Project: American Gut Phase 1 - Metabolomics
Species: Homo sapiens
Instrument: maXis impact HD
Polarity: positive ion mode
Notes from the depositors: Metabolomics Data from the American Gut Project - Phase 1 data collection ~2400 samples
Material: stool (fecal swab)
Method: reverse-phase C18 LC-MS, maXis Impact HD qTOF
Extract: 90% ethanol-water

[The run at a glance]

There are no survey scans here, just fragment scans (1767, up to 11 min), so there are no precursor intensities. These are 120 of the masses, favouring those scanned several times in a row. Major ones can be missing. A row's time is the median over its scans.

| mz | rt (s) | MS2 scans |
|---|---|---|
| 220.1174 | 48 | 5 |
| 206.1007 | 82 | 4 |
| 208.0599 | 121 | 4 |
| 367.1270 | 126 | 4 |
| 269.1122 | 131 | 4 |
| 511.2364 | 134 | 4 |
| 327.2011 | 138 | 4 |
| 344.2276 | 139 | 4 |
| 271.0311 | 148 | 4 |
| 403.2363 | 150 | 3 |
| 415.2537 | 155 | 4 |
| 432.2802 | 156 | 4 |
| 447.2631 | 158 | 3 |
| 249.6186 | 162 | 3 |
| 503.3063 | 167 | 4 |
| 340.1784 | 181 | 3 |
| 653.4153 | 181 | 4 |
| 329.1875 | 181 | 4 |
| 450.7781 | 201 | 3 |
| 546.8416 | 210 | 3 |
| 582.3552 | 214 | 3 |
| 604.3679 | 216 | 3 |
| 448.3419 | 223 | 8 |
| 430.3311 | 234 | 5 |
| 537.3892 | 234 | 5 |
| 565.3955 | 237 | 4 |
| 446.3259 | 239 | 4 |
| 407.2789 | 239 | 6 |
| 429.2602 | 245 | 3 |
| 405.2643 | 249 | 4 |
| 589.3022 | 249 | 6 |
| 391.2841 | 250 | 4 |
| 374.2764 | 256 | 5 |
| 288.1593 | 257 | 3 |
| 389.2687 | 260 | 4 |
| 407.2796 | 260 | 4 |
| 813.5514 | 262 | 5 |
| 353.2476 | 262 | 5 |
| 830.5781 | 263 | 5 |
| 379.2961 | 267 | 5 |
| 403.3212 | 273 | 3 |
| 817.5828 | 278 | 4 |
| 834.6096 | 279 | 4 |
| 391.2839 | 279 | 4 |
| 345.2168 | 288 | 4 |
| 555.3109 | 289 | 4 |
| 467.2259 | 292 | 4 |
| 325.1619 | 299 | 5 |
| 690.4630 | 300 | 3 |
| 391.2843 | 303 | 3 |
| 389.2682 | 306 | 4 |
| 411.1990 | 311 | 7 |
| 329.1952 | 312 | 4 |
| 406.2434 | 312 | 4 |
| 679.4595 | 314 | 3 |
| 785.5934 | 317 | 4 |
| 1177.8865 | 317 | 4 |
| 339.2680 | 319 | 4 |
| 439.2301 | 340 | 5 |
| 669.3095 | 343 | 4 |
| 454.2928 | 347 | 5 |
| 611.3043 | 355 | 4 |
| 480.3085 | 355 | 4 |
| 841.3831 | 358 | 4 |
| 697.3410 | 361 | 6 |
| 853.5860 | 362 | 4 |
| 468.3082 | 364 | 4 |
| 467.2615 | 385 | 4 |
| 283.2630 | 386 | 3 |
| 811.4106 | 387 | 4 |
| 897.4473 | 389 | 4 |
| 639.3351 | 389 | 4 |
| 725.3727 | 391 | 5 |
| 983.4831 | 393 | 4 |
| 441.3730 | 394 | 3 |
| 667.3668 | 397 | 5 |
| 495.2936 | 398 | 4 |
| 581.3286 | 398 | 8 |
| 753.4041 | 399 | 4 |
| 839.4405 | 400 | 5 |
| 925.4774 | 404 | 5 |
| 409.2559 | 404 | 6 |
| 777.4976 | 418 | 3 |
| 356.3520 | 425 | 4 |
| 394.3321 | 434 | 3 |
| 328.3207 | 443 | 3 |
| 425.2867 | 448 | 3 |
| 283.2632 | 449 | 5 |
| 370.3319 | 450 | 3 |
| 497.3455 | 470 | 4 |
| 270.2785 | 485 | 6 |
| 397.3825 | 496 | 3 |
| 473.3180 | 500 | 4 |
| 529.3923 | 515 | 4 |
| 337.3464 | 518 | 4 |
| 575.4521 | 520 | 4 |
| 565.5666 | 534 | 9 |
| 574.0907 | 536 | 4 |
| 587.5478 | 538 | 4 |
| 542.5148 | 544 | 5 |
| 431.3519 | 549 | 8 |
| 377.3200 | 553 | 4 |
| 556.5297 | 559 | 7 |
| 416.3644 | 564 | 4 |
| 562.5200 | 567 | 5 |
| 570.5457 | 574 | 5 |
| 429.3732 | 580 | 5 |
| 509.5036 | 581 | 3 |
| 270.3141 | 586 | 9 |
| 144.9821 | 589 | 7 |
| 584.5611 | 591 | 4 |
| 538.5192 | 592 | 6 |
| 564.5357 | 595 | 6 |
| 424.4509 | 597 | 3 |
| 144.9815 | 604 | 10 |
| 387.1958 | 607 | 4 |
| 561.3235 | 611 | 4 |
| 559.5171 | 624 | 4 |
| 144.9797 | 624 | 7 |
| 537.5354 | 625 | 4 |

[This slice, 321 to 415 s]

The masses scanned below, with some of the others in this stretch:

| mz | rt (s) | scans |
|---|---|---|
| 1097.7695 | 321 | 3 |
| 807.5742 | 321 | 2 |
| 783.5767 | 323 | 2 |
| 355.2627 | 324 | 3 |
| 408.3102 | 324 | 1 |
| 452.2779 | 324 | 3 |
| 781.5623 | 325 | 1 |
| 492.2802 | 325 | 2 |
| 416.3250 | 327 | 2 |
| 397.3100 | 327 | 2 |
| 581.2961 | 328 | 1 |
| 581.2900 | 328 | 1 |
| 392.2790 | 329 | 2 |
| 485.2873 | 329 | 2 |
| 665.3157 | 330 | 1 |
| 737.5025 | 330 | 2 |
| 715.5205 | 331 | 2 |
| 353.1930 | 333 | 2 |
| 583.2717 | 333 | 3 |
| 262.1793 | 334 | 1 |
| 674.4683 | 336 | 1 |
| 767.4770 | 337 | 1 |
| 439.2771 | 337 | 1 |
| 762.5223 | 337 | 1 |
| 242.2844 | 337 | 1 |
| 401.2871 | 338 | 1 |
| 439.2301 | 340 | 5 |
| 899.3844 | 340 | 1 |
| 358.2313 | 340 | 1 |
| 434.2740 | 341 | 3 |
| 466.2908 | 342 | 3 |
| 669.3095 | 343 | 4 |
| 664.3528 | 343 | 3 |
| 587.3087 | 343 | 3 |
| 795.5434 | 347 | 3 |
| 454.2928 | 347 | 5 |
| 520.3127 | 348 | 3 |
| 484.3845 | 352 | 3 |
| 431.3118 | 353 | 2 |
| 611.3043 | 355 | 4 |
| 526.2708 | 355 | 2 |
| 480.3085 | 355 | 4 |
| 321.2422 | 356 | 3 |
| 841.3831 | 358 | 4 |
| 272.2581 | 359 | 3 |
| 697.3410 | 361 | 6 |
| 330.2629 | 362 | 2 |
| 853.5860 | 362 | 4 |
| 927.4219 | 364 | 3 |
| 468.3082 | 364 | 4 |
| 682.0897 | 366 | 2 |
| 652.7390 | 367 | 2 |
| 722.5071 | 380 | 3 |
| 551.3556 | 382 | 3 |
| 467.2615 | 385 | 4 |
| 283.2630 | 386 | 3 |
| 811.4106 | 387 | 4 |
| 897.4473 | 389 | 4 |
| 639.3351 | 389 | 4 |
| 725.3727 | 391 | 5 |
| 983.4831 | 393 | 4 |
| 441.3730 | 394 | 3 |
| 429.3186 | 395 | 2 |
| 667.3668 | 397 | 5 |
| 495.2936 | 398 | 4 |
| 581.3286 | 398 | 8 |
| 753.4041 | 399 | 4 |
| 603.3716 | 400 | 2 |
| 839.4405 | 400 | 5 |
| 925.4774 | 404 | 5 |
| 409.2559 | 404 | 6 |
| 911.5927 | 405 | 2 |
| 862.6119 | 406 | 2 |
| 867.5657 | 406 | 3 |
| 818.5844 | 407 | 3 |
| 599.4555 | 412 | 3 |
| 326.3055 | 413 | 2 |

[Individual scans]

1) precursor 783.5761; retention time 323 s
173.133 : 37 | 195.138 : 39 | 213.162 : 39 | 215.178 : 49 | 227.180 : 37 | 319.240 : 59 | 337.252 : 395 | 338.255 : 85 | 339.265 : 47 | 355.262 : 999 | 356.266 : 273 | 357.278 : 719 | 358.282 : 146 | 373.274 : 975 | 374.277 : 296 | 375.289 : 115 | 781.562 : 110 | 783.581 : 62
Tentatively CC(CCC(=O)O)C1CCC2C3C(O)CC4CC(OC(=O)CCC(C)C5CCC6C7C(O)CC8CC(O)CCC8(C)C7CC(O)C56C)CCC4(C)C3CCC12C or a related isomer (C48H78O8, [M+H]+).
Chance of each structure for C48H78O8 [M+H]+:
CC(CCC(=O)O)C1CCC2C3C(O)CC4CC(OC(=O)CCC(C)C5CCC6C7C(O)CC8CC(O)CCC8(C)C7CC(O)C56C)CCC4(C)C3CCC12C 0.38
CC(CCC(=O)OC1CCC2(C)C(C1)CC(O)C1C2CC(O)C2(C)C(C(C)CCC(=O)O)CCC12)C1CCC2C3CCC4CC(O)CCC4(C)C3CC(O)C12C 0.10
CC(CCC(=O)OC1CCC2(C)C(C1)CC(O)C1C2CC(O)C2(C)C(C(C)CCC(=O)O)CCC12)C1CCC2C3C(O)CC4CC(O)CCC4(C)C3CCC12C 0.07
not listed 0.45
Peak assignments:
215.178 C16H23+
337.252 C24H33O+
355.262 C24H35O2+
357.278 C24H37O2+
373.274 C24H37O3+
375.289 C24H39O3+
783.581 C48H79O8+ precursor

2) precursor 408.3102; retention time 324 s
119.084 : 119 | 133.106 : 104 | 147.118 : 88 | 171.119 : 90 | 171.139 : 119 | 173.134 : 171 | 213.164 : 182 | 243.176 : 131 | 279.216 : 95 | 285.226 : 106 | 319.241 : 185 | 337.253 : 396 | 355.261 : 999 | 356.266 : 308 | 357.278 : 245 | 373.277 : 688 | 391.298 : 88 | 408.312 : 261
Tentatively 3a,7k-chenodeoxy-cholic-acid, CC(CCC(=O)O)C1CCC2C3C(=O)CC4CC(O)CCC4(C)C3CCC12C (C24H38O4, [M+NH4]+).

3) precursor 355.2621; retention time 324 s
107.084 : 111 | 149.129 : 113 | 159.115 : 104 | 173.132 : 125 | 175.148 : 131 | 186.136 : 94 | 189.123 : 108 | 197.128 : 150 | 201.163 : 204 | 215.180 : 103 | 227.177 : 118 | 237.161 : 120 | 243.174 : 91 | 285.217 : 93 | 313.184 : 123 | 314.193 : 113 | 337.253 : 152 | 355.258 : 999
Small ions: 173.132 C13H17+.

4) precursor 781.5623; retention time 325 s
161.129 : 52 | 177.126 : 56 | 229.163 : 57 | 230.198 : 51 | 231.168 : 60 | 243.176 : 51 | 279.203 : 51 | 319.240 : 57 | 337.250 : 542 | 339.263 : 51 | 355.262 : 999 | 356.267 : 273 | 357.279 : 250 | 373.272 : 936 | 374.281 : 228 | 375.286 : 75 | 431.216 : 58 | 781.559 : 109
Elutes with scan 2, and together they fit one molecule, C24H38O4, as [M+NH4]+ there and [2M+H]+ here. So this ion is probably C48H77O8+.
Peak assignments:
337.250 C24H33O+
355.262 C24H35O2+
357.279 C24H37O2+
373.272 C24H37O3+
374.281 C24H38O3+•
781.559 C48H77O8+ precursor

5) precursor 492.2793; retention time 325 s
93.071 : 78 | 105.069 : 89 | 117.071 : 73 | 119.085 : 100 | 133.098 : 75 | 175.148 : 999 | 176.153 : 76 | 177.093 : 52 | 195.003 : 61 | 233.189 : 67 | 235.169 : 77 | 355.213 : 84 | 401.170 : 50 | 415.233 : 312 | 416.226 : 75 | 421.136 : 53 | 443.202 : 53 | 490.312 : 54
C23H42NO10+; most likely C23H38O10 as [M+NH4]+. No structure assigned.
Chance of each structure for C23H38O10 [M+NH4]+:
(4,6,7,9-tetraacetyloxy-5-propyldecan-2-yl) acetate, CCCC(C(CC(C)OC(C)=O)OC(C)=O)C(OC(C)=O)C(CC(C)OC(C)=O)OC(C)=O 0.09
CCCC(CC(CC(CC(CC(C)OC(C)=O)OC(C)=O)OC(C)=O)OC(C)=O)OC(C)=O (in silico) 0.05
not listed 0.86
Peak assignments:
105.069 C8H9+
119.085 C9H11+
175.148 C13H19+
233.189 C16H25O+
235.169 C15H23O2+
415.233 C21H35O8+ (loss of C2H7NO2)
416.226 C20H34NO8+ (loss of C3H8O2)

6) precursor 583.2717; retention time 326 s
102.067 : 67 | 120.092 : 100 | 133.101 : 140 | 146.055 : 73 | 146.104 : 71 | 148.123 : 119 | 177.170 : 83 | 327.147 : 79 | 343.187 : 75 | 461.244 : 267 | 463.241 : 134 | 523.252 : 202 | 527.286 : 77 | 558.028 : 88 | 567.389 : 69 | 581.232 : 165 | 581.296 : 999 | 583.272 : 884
Ion formula probably C27H44NaO12+. This scan alone may not settle the call.

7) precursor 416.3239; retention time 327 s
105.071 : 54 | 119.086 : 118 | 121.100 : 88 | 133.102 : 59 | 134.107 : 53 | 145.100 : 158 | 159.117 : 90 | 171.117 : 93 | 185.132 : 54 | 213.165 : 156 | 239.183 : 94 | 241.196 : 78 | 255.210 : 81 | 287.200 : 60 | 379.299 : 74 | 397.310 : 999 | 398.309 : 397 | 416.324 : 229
Small ions: 171.117 C13H15+, 159.117 C12H15+, 145.100 C11H13+, 119.086 C9H11+.

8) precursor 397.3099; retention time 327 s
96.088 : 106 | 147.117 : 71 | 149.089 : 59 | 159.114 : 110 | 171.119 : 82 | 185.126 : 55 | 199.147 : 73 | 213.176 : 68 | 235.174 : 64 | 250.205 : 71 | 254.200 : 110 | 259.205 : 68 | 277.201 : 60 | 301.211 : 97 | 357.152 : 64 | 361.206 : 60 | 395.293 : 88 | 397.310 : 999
Ion formula probably C27H41O2+.

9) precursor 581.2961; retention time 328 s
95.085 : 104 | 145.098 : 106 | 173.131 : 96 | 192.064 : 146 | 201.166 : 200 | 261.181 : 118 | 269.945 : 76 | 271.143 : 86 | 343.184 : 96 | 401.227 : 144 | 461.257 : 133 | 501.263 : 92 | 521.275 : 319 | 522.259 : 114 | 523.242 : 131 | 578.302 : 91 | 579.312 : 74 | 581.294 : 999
Ion formula probably C30H45O11+. This scan alone may not settle the call.

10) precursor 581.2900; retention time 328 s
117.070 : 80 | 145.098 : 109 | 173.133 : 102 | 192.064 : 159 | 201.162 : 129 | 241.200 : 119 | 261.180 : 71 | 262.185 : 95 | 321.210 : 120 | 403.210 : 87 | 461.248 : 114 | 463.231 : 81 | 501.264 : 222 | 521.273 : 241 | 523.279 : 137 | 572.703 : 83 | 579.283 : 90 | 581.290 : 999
Ion formula probably C28H46NaO11+. This scan alone may not settle the call.

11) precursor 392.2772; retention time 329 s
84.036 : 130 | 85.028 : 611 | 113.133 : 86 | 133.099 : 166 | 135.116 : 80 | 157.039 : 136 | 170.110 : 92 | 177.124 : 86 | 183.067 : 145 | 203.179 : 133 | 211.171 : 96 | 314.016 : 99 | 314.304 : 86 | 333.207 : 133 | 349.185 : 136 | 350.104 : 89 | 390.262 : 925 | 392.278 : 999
Ion formula probably C21H39NNaO4+.

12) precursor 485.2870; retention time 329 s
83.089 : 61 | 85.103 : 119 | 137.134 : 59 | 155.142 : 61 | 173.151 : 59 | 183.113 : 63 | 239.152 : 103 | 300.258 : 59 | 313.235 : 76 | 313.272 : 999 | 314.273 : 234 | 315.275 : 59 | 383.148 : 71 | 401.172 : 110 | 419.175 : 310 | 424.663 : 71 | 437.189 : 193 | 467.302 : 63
Probably LPG 16:0, C22H45O9P, as [M+H]+.

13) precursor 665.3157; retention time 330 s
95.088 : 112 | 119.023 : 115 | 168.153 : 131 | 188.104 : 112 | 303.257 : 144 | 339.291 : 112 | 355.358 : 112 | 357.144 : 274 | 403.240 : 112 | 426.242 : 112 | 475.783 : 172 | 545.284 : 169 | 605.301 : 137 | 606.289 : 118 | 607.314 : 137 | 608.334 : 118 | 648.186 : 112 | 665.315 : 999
Ion formula probably C32H50NaO13+. This scan alone may not settle the call.

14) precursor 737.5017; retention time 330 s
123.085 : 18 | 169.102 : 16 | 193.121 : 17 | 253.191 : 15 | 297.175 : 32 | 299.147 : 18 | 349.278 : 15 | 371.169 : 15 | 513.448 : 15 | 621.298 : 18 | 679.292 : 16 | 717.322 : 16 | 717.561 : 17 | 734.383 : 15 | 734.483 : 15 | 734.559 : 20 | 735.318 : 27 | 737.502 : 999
Ion formula C36H74NaO13+; adduct and structure open. This ion alone may not settle the call.

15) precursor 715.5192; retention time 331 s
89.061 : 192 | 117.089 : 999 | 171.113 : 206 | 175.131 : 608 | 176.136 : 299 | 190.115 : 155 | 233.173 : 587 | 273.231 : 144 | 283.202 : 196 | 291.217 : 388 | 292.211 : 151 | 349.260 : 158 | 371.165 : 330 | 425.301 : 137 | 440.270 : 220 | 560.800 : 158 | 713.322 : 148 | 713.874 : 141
Ion formula C36H75O13+; adduct and structure open. This scan alone may not settle the call. Some main peaks are unassigned, so the spectrum may be mixed.

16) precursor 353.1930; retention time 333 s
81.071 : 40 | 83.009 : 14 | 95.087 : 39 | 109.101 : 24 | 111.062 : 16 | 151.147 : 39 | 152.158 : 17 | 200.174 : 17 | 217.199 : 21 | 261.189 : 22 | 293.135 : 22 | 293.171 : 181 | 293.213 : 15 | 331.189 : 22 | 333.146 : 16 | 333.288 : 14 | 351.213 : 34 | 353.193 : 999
Ion formula probably C17H30NaO6+.
Peak assignments:
81.071 C6H9+
83.009 C2H4NaO2+
109.101 C8H13+
293.135 C14H22NaO5+ (loss of C3H8O)
293.171 C15H26NaO4+ (loss of C2H4O2)
353.193 C17H30NaO6+ precursor

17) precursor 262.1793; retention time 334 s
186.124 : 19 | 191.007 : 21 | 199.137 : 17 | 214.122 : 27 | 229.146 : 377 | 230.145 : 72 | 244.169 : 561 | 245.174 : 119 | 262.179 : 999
Ion formula probably C16H24NO2+. This scan alone may not settle the call.
Peak assignments:
214.122 C14H16NO+
229.146 C15H19NO+•
244.169 C16H22NO+ (loss of H2O)
262.179 C16H24NO2+ precursor

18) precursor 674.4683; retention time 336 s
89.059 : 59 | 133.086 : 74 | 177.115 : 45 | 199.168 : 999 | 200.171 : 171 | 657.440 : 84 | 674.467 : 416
Likely CCCCCCCCCC(=O)OCCOCCOCCOCCOCCOCCOCCOCCOCCOCCOCCO (C32H64O13, [M+NH4]+). Class: Fatty Acyls.
Chance of each structure for C32H64O13 [M+NH4]+:
CCCCCCCCCC(=O)OCCOCCOCCOCCOCCOCCOCCOCCOCCOCCOCCO 0.76
not listed 0.24
Peak assignments:
89.059 C4H9O2+
133.086 C6H13O3+
199.168 C12H23O2+
657.440 C32H65O13+ (loss of NH3)
674.467 C32H68NO13+ precursor

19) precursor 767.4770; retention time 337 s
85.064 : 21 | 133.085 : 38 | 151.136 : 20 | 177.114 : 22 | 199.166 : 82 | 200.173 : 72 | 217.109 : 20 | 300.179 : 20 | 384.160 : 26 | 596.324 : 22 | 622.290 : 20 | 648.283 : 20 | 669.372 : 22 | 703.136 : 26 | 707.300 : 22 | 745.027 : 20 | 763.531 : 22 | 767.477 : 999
Ion formula probably C36H72NaO15+. This scan alone may not settle the call.

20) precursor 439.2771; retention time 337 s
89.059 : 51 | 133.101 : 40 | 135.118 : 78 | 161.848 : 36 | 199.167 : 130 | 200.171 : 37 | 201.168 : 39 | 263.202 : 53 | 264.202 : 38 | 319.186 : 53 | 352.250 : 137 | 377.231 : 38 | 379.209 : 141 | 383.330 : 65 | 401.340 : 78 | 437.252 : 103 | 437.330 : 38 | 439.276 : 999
Ion formula C21H40N2NaO6+; adduct and structure open. This ion alone may not settle the call.

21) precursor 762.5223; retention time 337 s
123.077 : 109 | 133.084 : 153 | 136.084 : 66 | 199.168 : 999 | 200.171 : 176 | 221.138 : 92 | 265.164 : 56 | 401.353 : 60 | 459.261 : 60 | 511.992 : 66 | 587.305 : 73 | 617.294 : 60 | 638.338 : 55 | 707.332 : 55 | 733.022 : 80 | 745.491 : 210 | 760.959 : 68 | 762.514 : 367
Tentatively CCCCCCCCCC(=O)OCCOCCOCCOCCOCCOCCOCCOCCOCCOCCOCCOCCOCCO (C36H72O15, [M+NH4]+). This scan alone may not settle the call.
Chance of each structure for C36H72O15 [M+NH4]+:
CCCCCCCCCC(=O)OCCOCCOCCOCCOCCOCCOCCOCCOCCOCCOCCOCCOCCO 0.64
not listed 0.36
Peak assignments:
199.168 C12H23O2+
221.138 C10H21O5+
265.164 C12H25O6+
745.491 C36H73O15+ (loss of NH3)
762.514 C36H76NO15+ precursor

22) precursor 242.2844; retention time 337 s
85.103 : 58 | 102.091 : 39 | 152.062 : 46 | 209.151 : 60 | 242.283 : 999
Ion formula C16H36N+; adduct and structure open.

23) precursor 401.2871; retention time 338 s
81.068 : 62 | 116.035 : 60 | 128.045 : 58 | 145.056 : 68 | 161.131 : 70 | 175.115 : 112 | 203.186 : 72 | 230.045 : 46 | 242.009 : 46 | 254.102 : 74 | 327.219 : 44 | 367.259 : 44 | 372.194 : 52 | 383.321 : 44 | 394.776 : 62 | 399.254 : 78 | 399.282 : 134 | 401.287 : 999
Ion formula probably C20H42NaO6+. This ion alone may not settle the call.

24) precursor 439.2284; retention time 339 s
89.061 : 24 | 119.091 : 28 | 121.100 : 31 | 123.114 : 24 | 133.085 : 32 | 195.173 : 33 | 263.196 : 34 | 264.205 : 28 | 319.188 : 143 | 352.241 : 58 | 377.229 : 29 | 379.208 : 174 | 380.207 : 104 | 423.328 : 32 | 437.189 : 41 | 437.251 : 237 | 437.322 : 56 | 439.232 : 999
Ion formula probably C21H36NaO8+. This scan alone may not settle the call.

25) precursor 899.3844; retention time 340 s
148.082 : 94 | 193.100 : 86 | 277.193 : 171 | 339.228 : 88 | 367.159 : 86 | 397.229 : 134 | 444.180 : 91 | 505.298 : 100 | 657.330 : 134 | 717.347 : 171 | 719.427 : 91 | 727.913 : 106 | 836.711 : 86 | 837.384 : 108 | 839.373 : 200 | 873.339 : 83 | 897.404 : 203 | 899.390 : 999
Ion formula probably C41H64NaO20+. This scan alone may not settle the call.

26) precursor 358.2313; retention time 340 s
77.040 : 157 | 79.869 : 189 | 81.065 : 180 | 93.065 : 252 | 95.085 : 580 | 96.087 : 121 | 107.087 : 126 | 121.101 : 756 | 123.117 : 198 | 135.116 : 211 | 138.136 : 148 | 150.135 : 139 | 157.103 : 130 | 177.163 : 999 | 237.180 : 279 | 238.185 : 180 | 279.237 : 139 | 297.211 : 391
Ion formula probably C21H32N3S+. This scan alone may not settle the call.

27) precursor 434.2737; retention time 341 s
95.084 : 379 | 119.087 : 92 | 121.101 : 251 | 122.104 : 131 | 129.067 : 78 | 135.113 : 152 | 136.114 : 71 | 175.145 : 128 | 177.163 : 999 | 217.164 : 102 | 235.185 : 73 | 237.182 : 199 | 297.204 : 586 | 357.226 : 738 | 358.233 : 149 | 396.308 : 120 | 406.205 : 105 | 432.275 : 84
Ion formula C21H40NO8+; adduct and structure open. This scan alone may not settle the call.
Peak assignments:
121.101 C9H13+
177.163 C13H21+
357.226 C19H33O6+ (loss of C2H7NO2)

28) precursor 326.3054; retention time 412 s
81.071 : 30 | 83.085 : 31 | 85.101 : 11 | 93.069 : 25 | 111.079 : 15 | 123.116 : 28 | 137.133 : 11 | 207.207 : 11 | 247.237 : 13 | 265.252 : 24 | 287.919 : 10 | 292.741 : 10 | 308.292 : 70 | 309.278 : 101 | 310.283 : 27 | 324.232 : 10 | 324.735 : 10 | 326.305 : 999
Ion formula C20H40NO2+; adduct and structure open.
Peak assignments:
83.085 C6H11+
85.101 C6H13+
93.069 C7H9+
123.116 C9H15+
137.133 C10H17+
265.252 C18H33O+ (loss of C2H7NO)
309.278 C20H37O2+ (loss of NH3)
326.305 C20H40NO2+ precursor

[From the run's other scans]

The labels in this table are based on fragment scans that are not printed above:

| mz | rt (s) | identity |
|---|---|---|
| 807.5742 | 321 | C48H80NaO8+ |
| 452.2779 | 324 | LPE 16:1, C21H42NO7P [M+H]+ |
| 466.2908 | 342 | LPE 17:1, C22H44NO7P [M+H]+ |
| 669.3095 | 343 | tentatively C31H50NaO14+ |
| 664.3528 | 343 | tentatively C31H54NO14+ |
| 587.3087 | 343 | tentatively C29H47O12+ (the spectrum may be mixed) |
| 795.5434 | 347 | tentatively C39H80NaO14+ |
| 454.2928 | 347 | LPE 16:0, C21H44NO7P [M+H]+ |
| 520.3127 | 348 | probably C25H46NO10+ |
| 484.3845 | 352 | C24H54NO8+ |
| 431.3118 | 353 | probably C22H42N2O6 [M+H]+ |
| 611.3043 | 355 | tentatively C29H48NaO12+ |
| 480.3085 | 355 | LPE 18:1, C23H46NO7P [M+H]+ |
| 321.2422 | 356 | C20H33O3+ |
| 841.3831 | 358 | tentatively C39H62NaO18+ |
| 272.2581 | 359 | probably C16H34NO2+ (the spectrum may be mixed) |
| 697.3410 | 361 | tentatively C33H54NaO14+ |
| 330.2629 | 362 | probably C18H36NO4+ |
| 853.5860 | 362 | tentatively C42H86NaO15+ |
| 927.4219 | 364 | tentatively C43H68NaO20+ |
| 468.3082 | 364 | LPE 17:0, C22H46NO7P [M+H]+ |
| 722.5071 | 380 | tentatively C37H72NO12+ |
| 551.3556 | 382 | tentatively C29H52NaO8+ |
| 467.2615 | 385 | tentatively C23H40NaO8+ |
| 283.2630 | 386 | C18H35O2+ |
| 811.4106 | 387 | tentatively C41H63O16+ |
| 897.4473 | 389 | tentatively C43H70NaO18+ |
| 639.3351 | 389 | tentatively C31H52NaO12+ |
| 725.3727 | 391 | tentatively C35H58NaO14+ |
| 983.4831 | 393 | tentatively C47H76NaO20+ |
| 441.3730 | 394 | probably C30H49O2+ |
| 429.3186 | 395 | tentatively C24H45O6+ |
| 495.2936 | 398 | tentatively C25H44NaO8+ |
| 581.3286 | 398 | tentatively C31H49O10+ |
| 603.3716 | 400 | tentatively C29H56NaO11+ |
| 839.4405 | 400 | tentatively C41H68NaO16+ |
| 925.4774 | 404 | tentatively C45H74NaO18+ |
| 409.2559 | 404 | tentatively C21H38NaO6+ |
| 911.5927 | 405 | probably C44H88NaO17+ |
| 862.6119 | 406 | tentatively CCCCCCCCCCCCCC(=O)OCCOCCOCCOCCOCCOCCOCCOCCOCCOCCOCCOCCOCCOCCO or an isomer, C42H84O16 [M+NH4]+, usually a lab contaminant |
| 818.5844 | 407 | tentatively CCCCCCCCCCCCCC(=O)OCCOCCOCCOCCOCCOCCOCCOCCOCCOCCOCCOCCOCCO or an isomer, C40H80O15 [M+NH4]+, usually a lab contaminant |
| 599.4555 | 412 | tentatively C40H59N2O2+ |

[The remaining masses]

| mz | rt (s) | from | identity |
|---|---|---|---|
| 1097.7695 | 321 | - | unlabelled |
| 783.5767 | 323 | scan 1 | tentatively CC(CCC(=O)O)C1CCC2C3C(O)CC4CC(OC(=O)CCC(C)C5CCC6C7C(O)CC8CC(O)CCC8(C)C7CC(O)C56C)CCC4(C)C3CCC12C or an isomer, C48H78O8 [M+H]+ |
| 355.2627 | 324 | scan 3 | unlabelled |
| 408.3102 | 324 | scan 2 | tentatively 3a,7k-chenodeoxy-cholic-acid, C24H38O4 [M+NH4]+ |
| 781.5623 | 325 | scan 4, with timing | probably [2M+H]+ of the molecule that gives 408.3102 (tentatively 3a,7k-chenodeoxy-cholic-acid) |
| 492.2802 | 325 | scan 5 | probably C23H38O10 [M+NH4]+ |
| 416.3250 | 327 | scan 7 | unlabelled |
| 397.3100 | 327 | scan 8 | tentatively C27H41O2+ |
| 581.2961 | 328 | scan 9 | tentatively C30H45O11+ |
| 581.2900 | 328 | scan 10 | tentatively C28H46NaO11+ |
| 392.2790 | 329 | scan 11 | tentatively C21H39NNaO4+ |
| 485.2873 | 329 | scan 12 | likely LPG 16:0, C22H45O9P [M+H]+ |
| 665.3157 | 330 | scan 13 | tentatively C32H50NaO13+ |
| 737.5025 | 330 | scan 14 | probably C36H74NaO13+ |
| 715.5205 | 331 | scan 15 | probably C36H75O13+ (the spectrum may be mixed) |
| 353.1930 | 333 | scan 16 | tentatively C17H30NaO6+ |
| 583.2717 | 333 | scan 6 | tentatively C27H44NaO12+ |
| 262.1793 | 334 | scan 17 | tentatively C16H24NO2+ |
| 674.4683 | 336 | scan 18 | likely CCCCCCCCCC(=O)OCCOCCOCCOCCOCCOCCOCCOCCOCCOCCOCCO, C32H64O13 [M+NH4]+, usually a lab contaminant |
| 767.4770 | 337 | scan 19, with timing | probably [M+Na]+ of the molecule that gives 762.5223 (C36H72O15), usually a lab contaminant |
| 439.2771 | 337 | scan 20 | probably C21H40N2NaO6+ |
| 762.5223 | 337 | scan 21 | tentatively CCCCCCCCCC(=O)OCCOCCOCCOCCOCCOCCOCCOCCOCCOCCOCCOCCOCCO, C36H72O15 [M+NH4]+, usually a lab contaminant |
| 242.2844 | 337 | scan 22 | probably C16H36N+ |
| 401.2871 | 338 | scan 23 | tentatively C20H42NaO6+ |
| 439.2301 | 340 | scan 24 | tentatively C21H36NaO8+ |
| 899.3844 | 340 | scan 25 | tentatively C41H64NaO20+ |
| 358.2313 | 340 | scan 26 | tentatively C21H32N3S+ |
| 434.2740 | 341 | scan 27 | probably C21H40NO8+ |
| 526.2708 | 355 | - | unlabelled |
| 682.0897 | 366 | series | likely a PEG-type polymer or detergent, in a series 44.026 Da apart in neutral mass |
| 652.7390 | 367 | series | likely a PEG-type polymer or detergent, in a series 44.026 Da apart in neutral mass |
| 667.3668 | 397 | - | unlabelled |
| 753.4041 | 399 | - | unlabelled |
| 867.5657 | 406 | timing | probably [M+Na]+ of the molecule that gives 862.6119 (C42H84O16), usually a lab contaminant |
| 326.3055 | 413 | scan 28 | C20H40NO2+ |

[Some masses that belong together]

- At 324 s, 2 masses probably come from one molecule, tentatively 3a,7k-chenodeoxy-cholic-acid (C24H38O4): 408.3102 [M+NH4]+ and 781.5623 [2M+H]+.
- At 337 s, 2 masses probably come from one molecule, tentatively CCCCCCCCCC(=O)OCCOCCOCCOCCOCCOCCOCCOCCOCCOCCOCCOCCOCCO (C36H72O15), usually a lab contaminant: 762.5223 [M+NH4]+ and 767.4770 [M+Na]+.
- At 406 s, 2 masses probably come from one molecule, tentatively CCCCCCCCCCCCCC(=O)OCCOCCOCCOCCOCCOCCOCCOCCOCCOCCOCCOCCOCCOCCO or an isomer (C42H84O16), usually a lab contaminant: 862.6119 [M+NH4]+ and 867.5657 [M+Na]+.